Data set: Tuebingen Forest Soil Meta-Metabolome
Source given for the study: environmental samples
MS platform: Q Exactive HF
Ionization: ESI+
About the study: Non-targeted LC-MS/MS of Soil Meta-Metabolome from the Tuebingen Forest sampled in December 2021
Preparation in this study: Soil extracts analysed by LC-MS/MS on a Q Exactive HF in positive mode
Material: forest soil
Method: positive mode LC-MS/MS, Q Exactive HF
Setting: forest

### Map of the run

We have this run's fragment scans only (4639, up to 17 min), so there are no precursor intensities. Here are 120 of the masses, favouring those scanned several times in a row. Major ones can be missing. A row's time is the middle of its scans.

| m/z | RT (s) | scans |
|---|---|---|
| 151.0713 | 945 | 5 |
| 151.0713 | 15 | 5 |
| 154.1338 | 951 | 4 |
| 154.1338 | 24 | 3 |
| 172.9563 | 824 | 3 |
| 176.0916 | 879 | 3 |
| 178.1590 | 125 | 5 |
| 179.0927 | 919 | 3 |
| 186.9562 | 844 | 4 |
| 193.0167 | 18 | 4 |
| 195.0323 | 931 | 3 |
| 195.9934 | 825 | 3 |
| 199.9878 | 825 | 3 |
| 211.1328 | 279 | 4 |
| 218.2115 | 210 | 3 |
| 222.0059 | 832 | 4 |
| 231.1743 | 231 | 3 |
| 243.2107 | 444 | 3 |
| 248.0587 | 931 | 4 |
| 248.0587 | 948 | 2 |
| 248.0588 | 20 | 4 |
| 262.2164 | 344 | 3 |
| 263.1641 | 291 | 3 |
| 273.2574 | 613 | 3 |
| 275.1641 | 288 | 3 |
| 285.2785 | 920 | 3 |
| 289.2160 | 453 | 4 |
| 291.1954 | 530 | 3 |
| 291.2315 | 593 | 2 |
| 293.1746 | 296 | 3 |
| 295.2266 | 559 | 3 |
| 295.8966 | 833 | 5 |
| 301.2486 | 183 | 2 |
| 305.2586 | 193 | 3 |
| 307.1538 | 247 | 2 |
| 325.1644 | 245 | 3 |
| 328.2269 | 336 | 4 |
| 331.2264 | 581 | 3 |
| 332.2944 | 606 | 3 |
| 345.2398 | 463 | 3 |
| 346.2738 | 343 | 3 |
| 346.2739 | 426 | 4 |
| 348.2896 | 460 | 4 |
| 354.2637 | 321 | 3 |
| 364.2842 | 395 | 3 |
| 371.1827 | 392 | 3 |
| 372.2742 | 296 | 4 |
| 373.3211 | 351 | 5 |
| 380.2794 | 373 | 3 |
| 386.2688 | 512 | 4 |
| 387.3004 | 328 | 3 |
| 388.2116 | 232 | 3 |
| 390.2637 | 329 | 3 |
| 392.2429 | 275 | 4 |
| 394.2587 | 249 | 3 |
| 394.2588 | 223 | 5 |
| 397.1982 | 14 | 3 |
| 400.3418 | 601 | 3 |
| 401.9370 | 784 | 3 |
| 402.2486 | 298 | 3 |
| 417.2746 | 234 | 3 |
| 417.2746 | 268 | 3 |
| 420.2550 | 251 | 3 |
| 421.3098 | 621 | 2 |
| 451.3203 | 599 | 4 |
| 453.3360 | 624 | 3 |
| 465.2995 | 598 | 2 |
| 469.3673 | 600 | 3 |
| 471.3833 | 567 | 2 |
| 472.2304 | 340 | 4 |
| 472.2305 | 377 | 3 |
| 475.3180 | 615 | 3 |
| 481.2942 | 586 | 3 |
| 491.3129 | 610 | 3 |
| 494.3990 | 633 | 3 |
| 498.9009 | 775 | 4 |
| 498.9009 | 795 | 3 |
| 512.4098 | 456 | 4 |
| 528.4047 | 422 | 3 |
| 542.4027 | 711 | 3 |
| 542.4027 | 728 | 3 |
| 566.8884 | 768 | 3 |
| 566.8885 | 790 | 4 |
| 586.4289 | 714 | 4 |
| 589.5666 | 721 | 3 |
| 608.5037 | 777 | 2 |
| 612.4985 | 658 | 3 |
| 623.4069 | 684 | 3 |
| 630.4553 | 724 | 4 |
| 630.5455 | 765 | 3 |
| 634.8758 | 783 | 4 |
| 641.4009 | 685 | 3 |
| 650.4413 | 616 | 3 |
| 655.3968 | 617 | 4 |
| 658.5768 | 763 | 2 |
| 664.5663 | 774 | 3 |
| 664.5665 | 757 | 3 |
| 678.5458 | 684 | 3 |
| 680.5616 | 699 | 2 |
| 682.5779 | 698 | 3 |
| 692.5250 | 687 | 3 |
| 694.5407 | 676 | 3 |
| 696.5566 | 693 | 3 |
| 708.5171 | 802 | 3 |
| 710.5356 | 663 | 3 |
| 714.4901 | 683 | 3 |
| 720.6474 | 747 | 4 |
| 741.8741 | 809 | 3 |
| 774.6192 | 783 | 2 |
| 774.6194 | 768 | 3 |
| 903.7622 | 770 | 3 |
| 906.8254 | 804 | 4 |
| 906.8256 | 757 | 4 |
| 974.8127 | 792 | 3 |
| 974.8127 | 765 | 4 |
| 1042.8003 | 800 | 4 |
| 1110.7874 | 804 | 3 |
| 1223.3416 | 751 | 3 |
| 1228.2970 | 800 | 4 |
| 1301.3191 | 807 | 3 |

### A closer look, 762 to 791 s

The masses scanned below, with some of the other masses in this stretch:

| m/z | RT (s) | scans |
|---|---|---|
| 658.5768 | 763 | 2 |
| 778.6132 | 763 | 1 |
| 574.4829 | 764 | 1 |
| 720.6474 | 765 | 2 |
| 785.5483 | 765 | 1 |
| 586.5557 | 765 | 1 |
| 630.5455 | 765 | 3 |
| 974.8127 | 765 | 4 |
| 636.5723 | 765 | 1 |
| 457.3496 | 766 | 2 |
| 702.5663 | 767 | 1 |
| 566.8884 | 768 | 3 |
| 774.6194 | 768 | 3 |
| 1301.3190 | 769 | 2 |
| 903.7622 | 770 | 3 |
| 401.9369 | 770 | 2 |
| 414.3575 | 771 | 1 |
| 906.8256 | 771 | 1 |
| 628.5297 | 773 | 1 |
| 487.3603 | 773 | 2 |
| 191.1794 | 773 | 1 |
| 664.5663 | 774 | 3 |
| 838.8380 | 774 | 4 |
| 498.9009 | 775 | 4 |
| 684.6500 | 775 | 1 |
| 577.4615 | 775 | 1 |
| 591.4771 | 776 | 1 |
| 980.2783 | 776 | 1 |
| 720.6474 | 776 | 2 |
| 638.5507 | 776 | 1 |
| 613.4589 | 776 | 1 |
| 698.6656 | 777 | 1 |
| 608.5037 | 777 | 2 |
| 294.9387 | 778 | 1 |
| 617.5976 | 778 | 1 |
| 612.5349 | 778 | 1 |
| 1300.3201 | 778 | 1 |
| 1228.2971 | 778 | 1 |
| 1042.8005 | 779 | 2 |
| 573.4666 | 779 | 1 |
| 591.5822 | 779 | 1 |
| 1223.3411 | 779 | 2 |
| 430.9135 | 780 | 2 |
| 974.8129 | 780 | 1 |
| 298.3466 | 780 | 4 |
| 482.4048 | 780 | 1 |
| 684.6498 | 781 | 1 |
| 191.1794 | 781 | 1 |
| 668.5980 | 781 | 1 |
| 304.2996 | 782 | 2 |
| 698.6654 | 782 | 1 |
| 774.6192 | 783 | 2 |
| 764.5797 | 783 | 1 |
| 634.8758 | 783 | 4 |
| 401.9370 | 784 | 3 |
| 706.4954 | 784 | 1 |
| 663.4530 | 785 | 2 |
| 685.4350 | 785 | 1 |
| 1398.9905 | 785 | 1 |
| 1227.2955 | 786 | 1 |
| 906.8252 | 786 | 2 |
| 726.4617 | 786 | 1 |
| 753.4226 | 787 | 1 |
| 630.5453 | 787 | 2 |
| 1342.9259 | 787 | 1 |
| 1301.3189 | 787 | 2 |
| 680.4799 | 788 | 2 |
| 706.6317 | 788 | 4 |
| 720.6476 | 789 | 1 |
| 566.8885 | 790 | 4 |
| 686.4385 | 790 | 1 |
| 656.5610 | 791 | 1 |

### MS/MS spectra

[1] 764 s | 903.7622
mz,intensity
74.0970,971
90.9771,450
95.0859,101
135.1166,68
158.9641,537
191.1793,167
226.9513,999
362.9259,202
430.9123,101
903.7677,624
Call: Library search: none. No confident formula. By mass alone: 95.0859 C7H11+, 74.0970 C4H12N+.

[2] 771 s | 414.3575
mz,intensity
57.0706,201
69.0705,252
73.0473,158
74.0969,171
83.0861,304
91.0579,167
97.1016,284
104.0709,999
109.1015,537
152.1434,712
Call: Ion formula C24H48NO4+; adduct and structure open.
Peak formulas, by exact mass: m/z 57.0706 C4H9+; m/z 69.0705 C5H9+; m/z 74.0969 C4H12N+; m/z 83.0861 C6H11+; m/z 97.1016 C7H13+; m/z 104.0709 C4H10NO2+; m/z 109.1015 C8H13+; m/z 152.1434 C10H18N+

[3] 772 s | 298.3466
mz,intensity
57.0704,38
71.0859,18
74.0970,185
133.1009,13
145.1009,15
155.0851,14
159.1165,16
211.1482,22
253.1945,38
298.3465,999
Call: Ion formula C20H44N+; adduct and structure open. Likely class: Organonitrogen compounds.
Peak formulas, by exact mass: m/z 57.0704 C4H9+; m/z 71.0859 C5H11+; m/z 74.0970 C4H12N+; m/z 298.3465 C20H44N+ (precursor)

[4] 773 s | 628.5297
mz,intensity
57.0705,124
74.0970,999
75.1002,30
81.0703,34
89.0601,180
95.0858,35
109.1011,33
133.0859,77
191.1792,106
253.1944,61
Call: Ion formula C40H70NO4+; adduct and structure open.
Peak formulas, by exact mass: m/z 57.0705 C4H9+; m/z 191.1792 C14H23+

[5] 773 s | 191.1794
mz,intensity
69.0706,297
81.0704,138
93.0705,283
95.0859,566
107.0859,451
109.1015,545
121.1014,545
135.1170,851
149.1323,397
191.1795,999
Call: Ion formula C14H23+; adduct and structure open.
Peak formulas, by exact mass: m/z 69.0706 C5H9+ loss of C9H14; m/z 81.0704 C6H9+ loss of C8H14; m/z 93.0705 C7H9+ loss of C7H14; m/z 95.0859 C7H11+ loss of C7H12; m/z 107.0859 C8H11+ loss of C6H12; m/z 109.1015 C8H13+ loss of C6H10; m/z 149.1323 C11H17+ loss of C3H6; m/z 191.1795 C14H23+ (precursor)

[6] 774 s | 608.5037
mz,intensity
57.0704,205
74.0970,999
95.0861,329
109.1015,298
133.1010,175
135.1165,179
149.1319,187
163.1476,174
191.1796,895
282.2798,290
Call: Ion formula C40H66NO3+; adduct and structure open.
Peak formulas, by exact mass: m/z 57.0704 C4H9+; m/z 95.0861 C7H11+; m/z 109.1015 C8H13+; m/z 149.1319 C11H17+; m/z 163.1476 C12H19+; m/z 191.1796 C14H23+; m/z 282.2798 C18H36NO+

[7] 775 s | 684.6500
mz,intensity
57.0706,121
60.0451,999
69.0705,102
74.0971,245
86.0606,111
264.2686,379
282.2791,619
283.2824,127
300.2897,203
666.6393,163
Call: Ion C42H86NO5+, likely [M+H]+ of C42H85NO5; structure open. Likely class: Sphingolipids.
Peak formulas, by exact mass: m/z 57.0706 C4H9+; m/z 60.0451 C2H6NO+; m/z 69.0705 C5H9+; m/z 74.0971 C4H12N+; m/z 86.0606 C4H8NO+; m/z 264.2686 C18H34N+; m/z 282.2791 C18H36NO+; m/z 300.2897 C18H38NO2+; m/z 666.6393 C42H84NO4+ loss of H2O

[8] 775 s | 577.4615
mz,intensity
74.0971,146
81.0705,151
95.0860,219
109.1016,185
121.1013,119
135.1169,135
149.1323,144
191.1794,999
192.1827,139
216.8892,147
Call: Best formula C39H60O3 as [M+H]+; not identified further.
Peak formulas, by exact mass: m/z 81.0705 C6H9+; m/z 95.0860 C7H11+; m/z 109.1016 C8H13+; m/z 149.1323 C11H17+; m/z 191.1794 C14H23+

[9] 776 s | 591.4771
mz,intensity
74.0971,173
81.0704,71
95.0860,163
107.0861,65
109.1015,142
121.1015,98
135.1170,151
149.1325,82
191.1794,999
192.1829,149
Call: Ion C40H63O3+, likely [M+H]+ of C40H62O3; structure open.
Peak formulas, by exact mass: m/z 81.0704 C6H9+; m/z 95.0860 C7H11+; m/z 107.0861 C8H11+; m/z 109.1015 C8H13+; m/z 149.1325 C11H17+; m/z 191.1794 C14H23+
Chance of each structure for C40H62O3 [M+H]+: C=C1CCC2C(C)(C)CCCC2(C)C1CC=C(C=O)CC1OC(CC2C(=C)CCC3C(C)(C)CCCC23C)C2COCC12 (in silico) (8%); C=C1CCC2C(C)(C)CCCC2(C)C1CCC1=CCC(C(=O)CCC2C(=C)CCC3C(C)(C(=O)OC)CCCC23C)CC1 (5%); none of these (87%)

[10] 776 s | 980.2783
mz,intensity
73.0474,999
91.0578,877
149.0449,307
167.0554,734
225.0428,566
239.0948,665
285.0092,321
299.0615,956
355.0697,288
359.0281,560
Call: Reads as siloxane background ion.

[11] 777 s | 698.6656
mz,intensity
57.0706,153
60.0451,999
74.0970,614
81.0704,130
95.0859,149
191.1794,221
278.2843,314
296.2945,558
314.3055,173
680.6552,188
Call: Ion C43H88NO5+, likely [M+H]+ of C43H87NO5; structure open.
Peak formulas, by exact mass: m/z 57.0706 C4H9+; m/z 60.0451 C2H6NO+; m/z 74.0970 C4H12N+; m/z 81.0704 C6H9+; m/z 95.0859 C7H11+; m/z 191.1794 C14H23+; m/z 278.2843 C19H36N+; m/z 296.2945 C19H38NO+; m/z 314.3055 C19H40NO2+; m/z 680.6552 C43H86NO4+ loss of H2O

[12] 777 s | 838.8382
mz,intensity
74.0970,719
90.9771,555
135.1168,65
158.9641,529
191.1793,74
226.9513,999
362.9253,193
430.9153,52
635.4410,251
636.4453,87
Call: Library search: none. No confident formula. By mass alone: 74.0970 C4H12N+.

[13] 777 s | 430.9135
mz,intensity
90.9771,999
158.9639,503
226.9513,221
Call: Reads as salt cluster ion.

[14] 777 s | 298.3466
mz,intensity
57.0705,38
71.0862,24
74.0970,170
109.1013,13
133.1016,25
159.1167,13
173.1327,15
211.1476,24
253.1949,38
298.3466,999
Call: Ion formula C20H44N+; adduct and structure open. Likely class: Organonitrogen compounds.
Peak formulas, by exact mass: m/z 57.0705 C4H9+; m/z 71.0862 C5H11+; m/z 74.0970 C4H12N+; m/z 298.3466 C20H44N+ (precursor)

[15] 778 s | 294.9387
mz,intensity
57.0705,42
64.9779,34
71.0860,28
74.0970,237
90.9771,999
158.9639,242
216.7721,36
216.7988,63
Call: Reads as salt cluster ion.

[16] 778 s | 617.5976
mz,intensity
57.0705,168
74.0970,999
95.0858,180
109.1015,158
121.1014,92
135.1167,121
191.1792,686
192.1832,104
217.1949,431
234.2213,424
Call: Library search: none. Ranked ion formulas (unconfirmed): C40H77N2O2+ 0.50. Top candidate: [M+H]+ of C40H76N2O2. Under C40H77N2O2+: assigned product ions: 234.2213 C16H28N+, 217.1949 C16H25+, 191.1792 C14H23+, 109.1015 C8H13+, 95.0858 C7H11+, 74.0970 C4H12N+, 57.0705 C4H9+.

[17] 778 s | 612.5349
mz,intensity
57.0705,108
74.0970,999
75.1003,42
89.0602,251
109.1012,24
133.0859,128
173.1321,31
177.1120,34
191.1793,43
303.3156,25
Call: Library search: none. No confident formula. By mass alone: 89.0602 C4H9O2+, 74.0970 C4H12N+.

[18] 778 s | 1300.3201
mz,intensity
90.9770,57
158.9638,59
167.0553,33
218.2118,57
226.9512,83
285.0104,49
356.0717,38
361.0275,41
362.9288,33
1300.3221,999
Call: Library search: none. No confident formula.

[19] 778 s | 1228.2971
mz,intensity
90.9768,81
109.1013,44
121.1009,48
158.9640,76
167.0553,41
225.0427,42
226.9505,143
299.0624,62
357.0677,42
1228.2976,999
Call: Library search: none. No confident formula. By mass alone: 109.1013 C8H13+.

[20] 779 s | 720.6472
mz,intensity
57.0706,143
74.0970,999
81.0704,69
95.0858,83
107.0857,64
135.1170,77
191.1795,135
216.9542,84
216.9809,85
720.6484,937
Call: Likely the lipid Cer 43:0;O4 (C43H87NO5, [M+Na]+). Another ion of the same compound would help confirm this.
Peak formulas, by exact mass: m/z 57.0706 C4H9+; m/z 74.0970 C4H12N+; m/z 81.0704 C6H9+; m/z 95.0858 C7H11+; m/z 107.0857 C8H11+; m/z 191.1795 C14H23+; m/z 720.6484 C43H87NNaO5+ (precursor)

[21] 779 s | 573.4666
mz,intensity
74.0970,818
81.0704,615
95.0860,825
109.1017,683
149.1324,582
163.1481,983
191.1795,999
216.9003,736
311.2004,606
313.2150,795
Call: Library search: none. No confident formula. By mass alone: 163.1481 C12H19+, 149.1324 C11H17+, 109.1017 C8H13+, 95.0860 C7H11+, 81.0704 C6H9+, 74.0970 C4H12N+.

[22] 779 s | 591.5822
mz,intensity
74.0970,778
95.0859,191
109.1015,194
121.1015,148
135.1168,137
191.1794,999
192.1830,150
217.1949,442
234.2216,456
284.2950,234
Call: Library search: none. Ranked ion formulas (unconfirmed): C38H75N2O2+ 0.73. Top candidate: [M+H]+ of C38H74N2O2. Under C38H75N2O2+: fragments: 284.2950 C18H38NO+, 234.2216 C16H28N+, 217.1949 C16H25+, 191.1794 C14H23+, 109.1015 C8H13+, 95.0859 C7H11+, 74.0970 C4H12N+.

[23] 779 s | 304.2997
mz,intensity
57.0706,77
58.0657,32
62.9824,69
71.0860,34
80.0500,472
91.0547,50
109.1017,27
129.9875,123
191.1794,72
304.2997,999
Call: [M]+ of C21H38N: Cetylpyridinium, CCCCCCCCCCCCCCCC[n+]1ccccc1, or an isomer much like it. Likely class: Pyridines and derivatives.
Peak formulas, by exact mass: m/z 57.0706 C4H9+; m/z 58.0657 C3H8N+; m/z 71.0860 C5H11+; m/z 80.0500 C5H6N+; m/z 91.0547 C7H7+; m/z 109.1017 C8H13+ loss of C13H25N; m/z 191.1794 C14H23+ loss of C7H15N; m/z 304.2997 C21H38N+ (precursor)

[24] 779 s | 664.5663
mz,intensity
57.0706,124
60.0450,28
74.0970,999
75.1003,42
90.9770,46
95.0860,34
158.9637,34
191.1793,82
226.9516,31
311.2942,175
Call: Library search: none. Ranked ion formulas (unconfirmed): C44H74NO3+ 0.69. Under C44H74NO3+: peaks explained: 311.2942 C20H39O2+, 191.1793 C14H23+, 57.0706 C4H9+.

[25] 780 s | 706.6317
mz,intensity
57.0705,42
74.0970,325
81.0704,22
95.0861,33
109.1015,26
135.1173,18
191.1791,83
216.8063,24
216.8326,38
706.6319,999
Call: Likely the lipid Cer 42:0;O4 (C42H85NO5, [M+Na]+). Another ion of the same compound would help confirm this.
Peak formulas, by exact mass: m/z 57.0705 C4H9+; m/z 74.0970 C4H12N+; m/z 81.0704 C6H9+; m/z 95.0861 C7H11+; m/z 109.1015 C8H13+; m/z 191.1791 C14H23+; m/z 706.6319 C42H85NNaO5+ (precursor)

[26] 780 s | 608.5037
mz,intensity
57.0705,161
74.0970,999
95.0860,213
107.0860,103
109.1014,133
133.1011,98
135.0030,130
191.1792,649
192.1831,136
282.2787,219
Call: Appears at about the same time as scan 9, and together they fit one molecule, C40H62O3, as [M+H]+ there and [M+NH4]+ here. That would make the ion C40H66NO3+.
Peak formulas, by exact mass: m/z 57.0705 C4H9+; m/z 95.0860 C7H11+; m/z 107.0860 C8H11+; m/z 109.1014 C8H13+; m/z 191.1792 C14H23+; m/z 282.2787 C18H36NO+

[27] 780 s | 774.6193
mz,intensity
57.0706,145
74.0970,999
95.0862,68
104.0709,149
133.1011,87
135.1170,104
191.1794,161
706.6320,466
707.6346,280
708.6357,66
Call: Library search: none. No confident formula. By mass alone: 104.0709 C4H10NO2+, 74.0970 C4H12N+.

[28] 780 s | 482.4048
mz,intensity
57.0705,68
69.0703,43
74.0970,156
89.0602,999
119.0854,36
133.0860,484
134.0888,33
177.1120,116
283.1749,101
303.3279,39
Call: Ion C25H56NO7+, likely [M+NH4]+ of C25H52O7; structure open. Likely class: Organooxygen compounds.
Peak formulas, by exact mass: m/z 57.0705 C4H9+; m/z 69.0703 C5H9+; m/z 283.1749 C12H27O7+ loss of C13H29N
Chance of each structure for C25H52O7 [M+NH4]+: CCCCCCCCCCCCCOCCOCCOCCOCCOCCOCCO (21%); CCCCCCCCCCCC(C)OCCOCCOCCOCCOCCOCCO (in silico) (12%); CC(C)CCCCCCCCCCOCCOCCOCCOCCOCCOCCO (3%); none of these (64%)

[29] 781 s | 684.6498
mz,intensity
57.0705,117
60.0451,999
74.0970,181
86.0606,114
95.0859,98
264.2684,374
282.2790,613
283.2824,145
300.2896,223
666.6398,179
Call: Ion C42H86NO5+, likely [M+H]+ of C42H85NO5; structure open. Likely class: Sphingolipids.
Peak formulas, by exact mass: m/z 57.0705 C4H9+; m/z 60.0451 C2H6NO+; m/z 74.0970 C4H12N+; m/z 86.0606 C4H8NO+; m/z 95.0859 C7H11+; m/z 264.2684 C18H34N+; m/z 282.2790 C18H36NO+; m/z 300.2896 C18H38NO2+; m/z 666.6398 C42H84NO4+ loss of H2O

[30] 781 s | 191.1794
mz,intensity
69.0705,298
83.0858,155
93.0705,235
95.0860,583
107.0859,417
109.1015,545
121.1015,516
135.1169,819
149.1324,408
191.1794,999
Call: Ion formula C14H23+; adduct and structure open.
Peak formulas, by exact mass: m/z 69.0705 C5H9+ loss of C9H14; m/z 83.0858 C6H11+ loss of C8H12; m/z 93.0705 C7H9+ loss of C7H14; m/z 95.0860 C7H11+ loss of C7H12; m/z 107.0859 C8H11+ loss of C6H12; m/z 109.1015 C8H13+ loss of C6H10; m/z 149.1324 C11H17+ loss of C3H6; m/z 191.1794 C14H23+ (precursor)

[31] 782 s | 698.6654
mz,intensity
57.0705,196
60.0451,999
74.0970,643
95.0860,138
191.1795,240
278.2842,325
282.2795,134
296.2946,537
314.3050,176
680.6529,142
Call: Ion C43H88NO5+, likely [M+H]+ of C43H87NO5; structure open.
Peak formulas, by exact mass: m/z 57.0705 C4H9+; m/z 60.0451 C2H6NO+; m/z 74.0970 C4H12N+; m/z 95.0860 C7H11+; m/z 191.1795 C14H23+; m/z 278.2842 C19H36N+; m/z 282.2795 C18H36NO+; m/z 296.2946 C19H38NO+; m/z 314.3050 C19H40NO2+

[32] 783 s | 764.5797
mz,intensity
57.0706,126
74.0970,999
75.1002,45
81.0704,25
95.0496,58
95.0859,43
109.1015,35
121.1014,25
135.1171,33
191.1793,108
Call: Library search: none. No confident formula. By mass alone: 95.0496 C6H7O+, 74.0970 C4H12N+.

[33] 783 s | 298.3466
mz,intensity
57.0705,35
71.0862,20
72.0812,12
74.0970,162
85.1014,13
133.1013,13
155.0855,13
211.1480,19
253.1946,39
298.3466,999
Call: Ion formula C20H44N+; adduct and structure open. Likely class: Organonitrogen compounds.
Peak formulas, by exact mass: m/z 57.0705 C4H9+; m/z 71.0862 C5H11+; m/z 72.0812 C4H10N+; m/z 74.0970 C4H12N+; m/z 85.1014 C6H13+; m/z 298.3466 C20H44N+ (precursor)

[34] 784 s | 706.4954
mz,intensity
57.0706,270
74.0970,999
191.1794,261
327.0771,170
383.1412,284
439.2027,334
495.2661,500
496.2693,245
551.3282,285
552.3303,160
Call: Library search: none. No confident formula. By mass alone: 74.0970 C4H12N+.

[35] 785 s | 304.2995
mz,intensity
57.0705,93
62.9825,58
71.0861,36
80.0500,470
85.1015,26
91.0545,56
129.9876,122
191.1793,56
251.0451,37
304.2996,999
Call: [M]+ of C21H38N: Cetylpyridinium, CCCCCCCCCCCCCCCC[n+]1ccccc1, or an isomer much like it. Likely class: Pyridines and derivatives.
Peak formulas, by exact mass: m/z 57.0705 C4H9+; m/z 71.0861 C5H11+; m/z 80.0500 C5H6N+; m/z 85.1015 C6H13+; m/z 91.0545 C7H7+; m/z 191.1793 C14H23+ loss of C7H15N; m/z 304.2996 C21H38N+ (precursor)

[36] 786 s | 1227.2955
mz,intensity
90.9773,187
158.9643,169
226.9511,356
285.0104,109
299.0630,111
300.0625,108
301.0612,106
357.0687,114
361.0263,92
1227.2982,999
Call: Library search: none. No confident formula.

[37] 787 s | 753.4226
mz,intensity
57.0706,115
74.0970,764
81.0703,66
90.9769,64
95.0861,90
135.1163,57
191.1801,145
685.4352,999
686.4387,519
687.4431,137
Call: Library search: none. No confident formula. By mass alone: 95.0861 C7H11+, 81.0703 C6H9+, 74.0970 C4H12N+.

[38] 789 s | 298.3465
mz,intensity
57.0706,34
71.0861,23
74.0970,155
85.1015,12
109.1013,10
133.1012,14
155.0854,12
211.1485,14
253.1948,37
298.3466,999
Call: Ion formula C20H44N+; adduct and structure open. Likely class: Organonitrogen compounds.
Peak formulas, by exact mass: m/z 57.0706 C4H9+; m/z 71.0861 C5H11+; m/z 74.0970 C4H12N+; m/z 85.1015 C6H13+; m/z 298.3466 C20H44N+ (precursor)

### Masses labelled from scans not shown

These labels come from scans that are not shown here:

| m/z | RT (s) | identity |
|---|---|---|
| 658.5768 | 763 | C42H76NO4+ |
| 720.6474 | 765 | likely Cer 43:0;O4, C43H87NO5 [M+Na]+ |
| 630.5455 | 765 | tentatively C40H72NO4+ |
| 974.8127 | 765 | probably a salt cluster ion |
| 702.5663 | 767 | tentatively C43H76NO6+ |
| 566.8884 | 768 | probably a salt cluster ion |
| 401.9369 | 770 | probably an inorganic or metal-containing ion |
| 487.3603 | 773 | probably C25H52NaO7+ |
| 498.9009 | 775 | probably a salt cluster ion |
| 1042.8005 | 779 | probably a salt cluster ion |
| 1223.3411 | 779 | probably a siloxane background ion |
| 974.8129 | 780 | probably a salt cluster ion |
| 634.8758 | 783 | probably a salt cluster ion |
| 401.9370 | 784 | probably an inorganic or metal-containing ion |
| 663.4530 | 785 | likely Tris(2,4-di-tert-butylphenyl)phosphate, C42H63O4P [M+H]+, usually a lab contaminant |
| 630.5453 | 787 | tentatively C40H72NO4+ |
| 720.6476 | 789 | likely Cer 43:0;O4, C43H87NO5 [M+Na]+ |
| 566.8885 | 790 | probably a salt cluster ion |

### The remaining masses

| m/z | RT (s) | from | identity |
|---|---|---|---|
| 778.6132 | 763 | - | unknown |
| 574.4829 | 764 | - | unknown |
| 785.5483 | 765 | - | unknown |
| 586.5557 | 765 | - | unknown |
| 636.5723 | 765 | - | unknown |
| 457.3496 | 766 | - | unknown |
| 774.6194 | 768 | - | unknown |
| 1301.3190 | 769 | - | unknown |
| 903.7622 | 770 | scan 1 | unknown |
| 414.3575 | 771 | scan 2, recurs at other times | C24H48NO4+ (perhaps background, or a peak's tail) |
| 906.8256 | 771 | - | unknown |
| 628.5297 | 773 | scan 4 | C40H70NO4+ |
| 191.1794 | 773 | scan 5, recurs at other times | C14H23+ (perhaps background, or a peak's tail) |
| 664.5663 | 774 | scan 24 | unknown |
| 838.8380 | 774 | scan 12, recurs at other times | unknown (perhaps background, or a peak's tail) |
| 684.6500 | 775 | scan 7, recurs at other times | probably C42H85NO5 [M+H]+ (perhaps background, or a peak's tail) |
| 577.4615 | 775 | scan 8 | probably C39H60O3 [M+H]+ |
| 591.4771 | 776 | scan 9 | probably C40H62O3 [M+H]+ |
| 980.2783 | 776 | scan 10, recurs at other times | probably a siloxane background ion (perhaps background, or a peak's tail) |
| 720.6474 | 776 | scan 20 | likely Cer 43:0;O4, C43H87NO5 [M+Na]+ |
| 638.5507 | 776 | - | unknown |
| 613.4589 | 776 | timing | probably [M+Na]+ of the molecule that gives 591.4771 (C40H62O3) |
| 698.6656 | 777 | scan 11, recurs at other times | probably C43H87NO5 [M+H]+ (perhaps background, or a peak's tail) |
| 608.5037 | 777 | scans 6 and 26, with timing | probably [M+NH4]+ of the molecule that gives 591.4771 (C40H62O3) |
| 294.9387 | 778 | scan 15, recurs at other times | probably a salt cluster ion (perhaps background, or a peak's tail) |
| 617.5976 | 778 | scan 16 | unknown |
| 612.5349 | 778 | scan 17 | unknown |
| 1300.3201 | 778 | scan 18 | unknown |
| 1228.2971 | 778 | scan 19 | unknown |
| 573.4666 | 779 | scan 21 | unknown |
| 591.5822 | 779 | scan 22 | unknown |
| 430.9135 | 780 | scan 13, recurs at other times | probably a salt cluster ion (perhaps background, or a peak's tail) |
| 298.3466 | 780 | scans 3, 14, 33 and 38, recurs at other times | C20H44N+ (perhaps background, or a peak's tail) |
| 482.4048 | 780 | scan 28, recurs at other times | probably C25H52O7 [M+NH4]+ (perhaps background, or a peak's tail) |
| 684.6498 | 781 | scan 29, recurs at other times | probably C42H85NO5 [M+H]+ (perhaps background, or a peak's tail) |
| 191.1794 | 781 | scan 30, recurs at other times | C14H23+ (perhaps background, or a peak's tail) |
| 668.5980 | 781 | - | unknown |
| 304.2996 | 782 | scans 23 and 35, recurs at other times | Cetylpyridinium or an isomer, C21H38N [M]+, usually a lab contaminant (perhaps background, or a peak's tail) |
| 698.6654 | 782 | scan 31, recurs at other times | probably C43H87NO5 [M+H]+ (perhaps background, or a peak's tail) |
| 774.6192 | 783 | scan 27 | unknown |
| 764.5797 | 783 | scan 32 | unknown |
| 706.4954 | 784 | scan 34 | unknown |
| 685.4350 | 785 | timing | probably [M+Na]+ of the molecule that gives 663.4530 (likely Tris(2,4-di-tert-butylphenyl)phosphate), usually a lab contaminant |
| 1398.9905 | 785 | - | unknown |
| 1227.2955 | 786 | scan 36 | unknown |
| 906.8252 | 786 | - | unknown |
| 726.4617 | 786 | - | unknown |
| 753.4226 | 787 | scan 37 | unknown |
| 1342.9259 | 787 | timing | probably [2M+NH4]+ of the molecule that gives 663.4530 (likely Tris(2,4-di-tert-butylphenyl)phosphate), usually a lab contaminant |
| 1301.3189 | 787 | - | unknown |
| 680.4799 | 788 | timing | probably [M+NH4]+ of the molecule that gives 663.4530 (likely Tris(2,4-di-tert-butylphenyl)phosphate), usually a lab contaminant |
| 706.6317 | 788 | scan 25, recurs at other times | likely Cer 42:0;O4, C42H85NO5 [M+Na]+ (perhaps background, or a peak's tail) |
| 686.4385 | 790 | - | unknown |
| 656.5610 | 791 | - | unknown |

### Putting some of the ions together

- At 776 s, 3 masses probably come from one molecule, C40H62O3: 591.4771 [M+H]+, 613.4589 [M+Na]+ and 608.5037 [M+NH4]+.
- At 785 s, 4 masses probably come from one molecule, likely Tris(2,4-di-tert-butylphenyl)phosphate (C42H63O4P), usually a lab contaminant: 663.4530 [M+H]+, 685.4350 [M+Na]+, 680.4799 [M+NH4]+ and 1342.9259 [2M+NH4]+.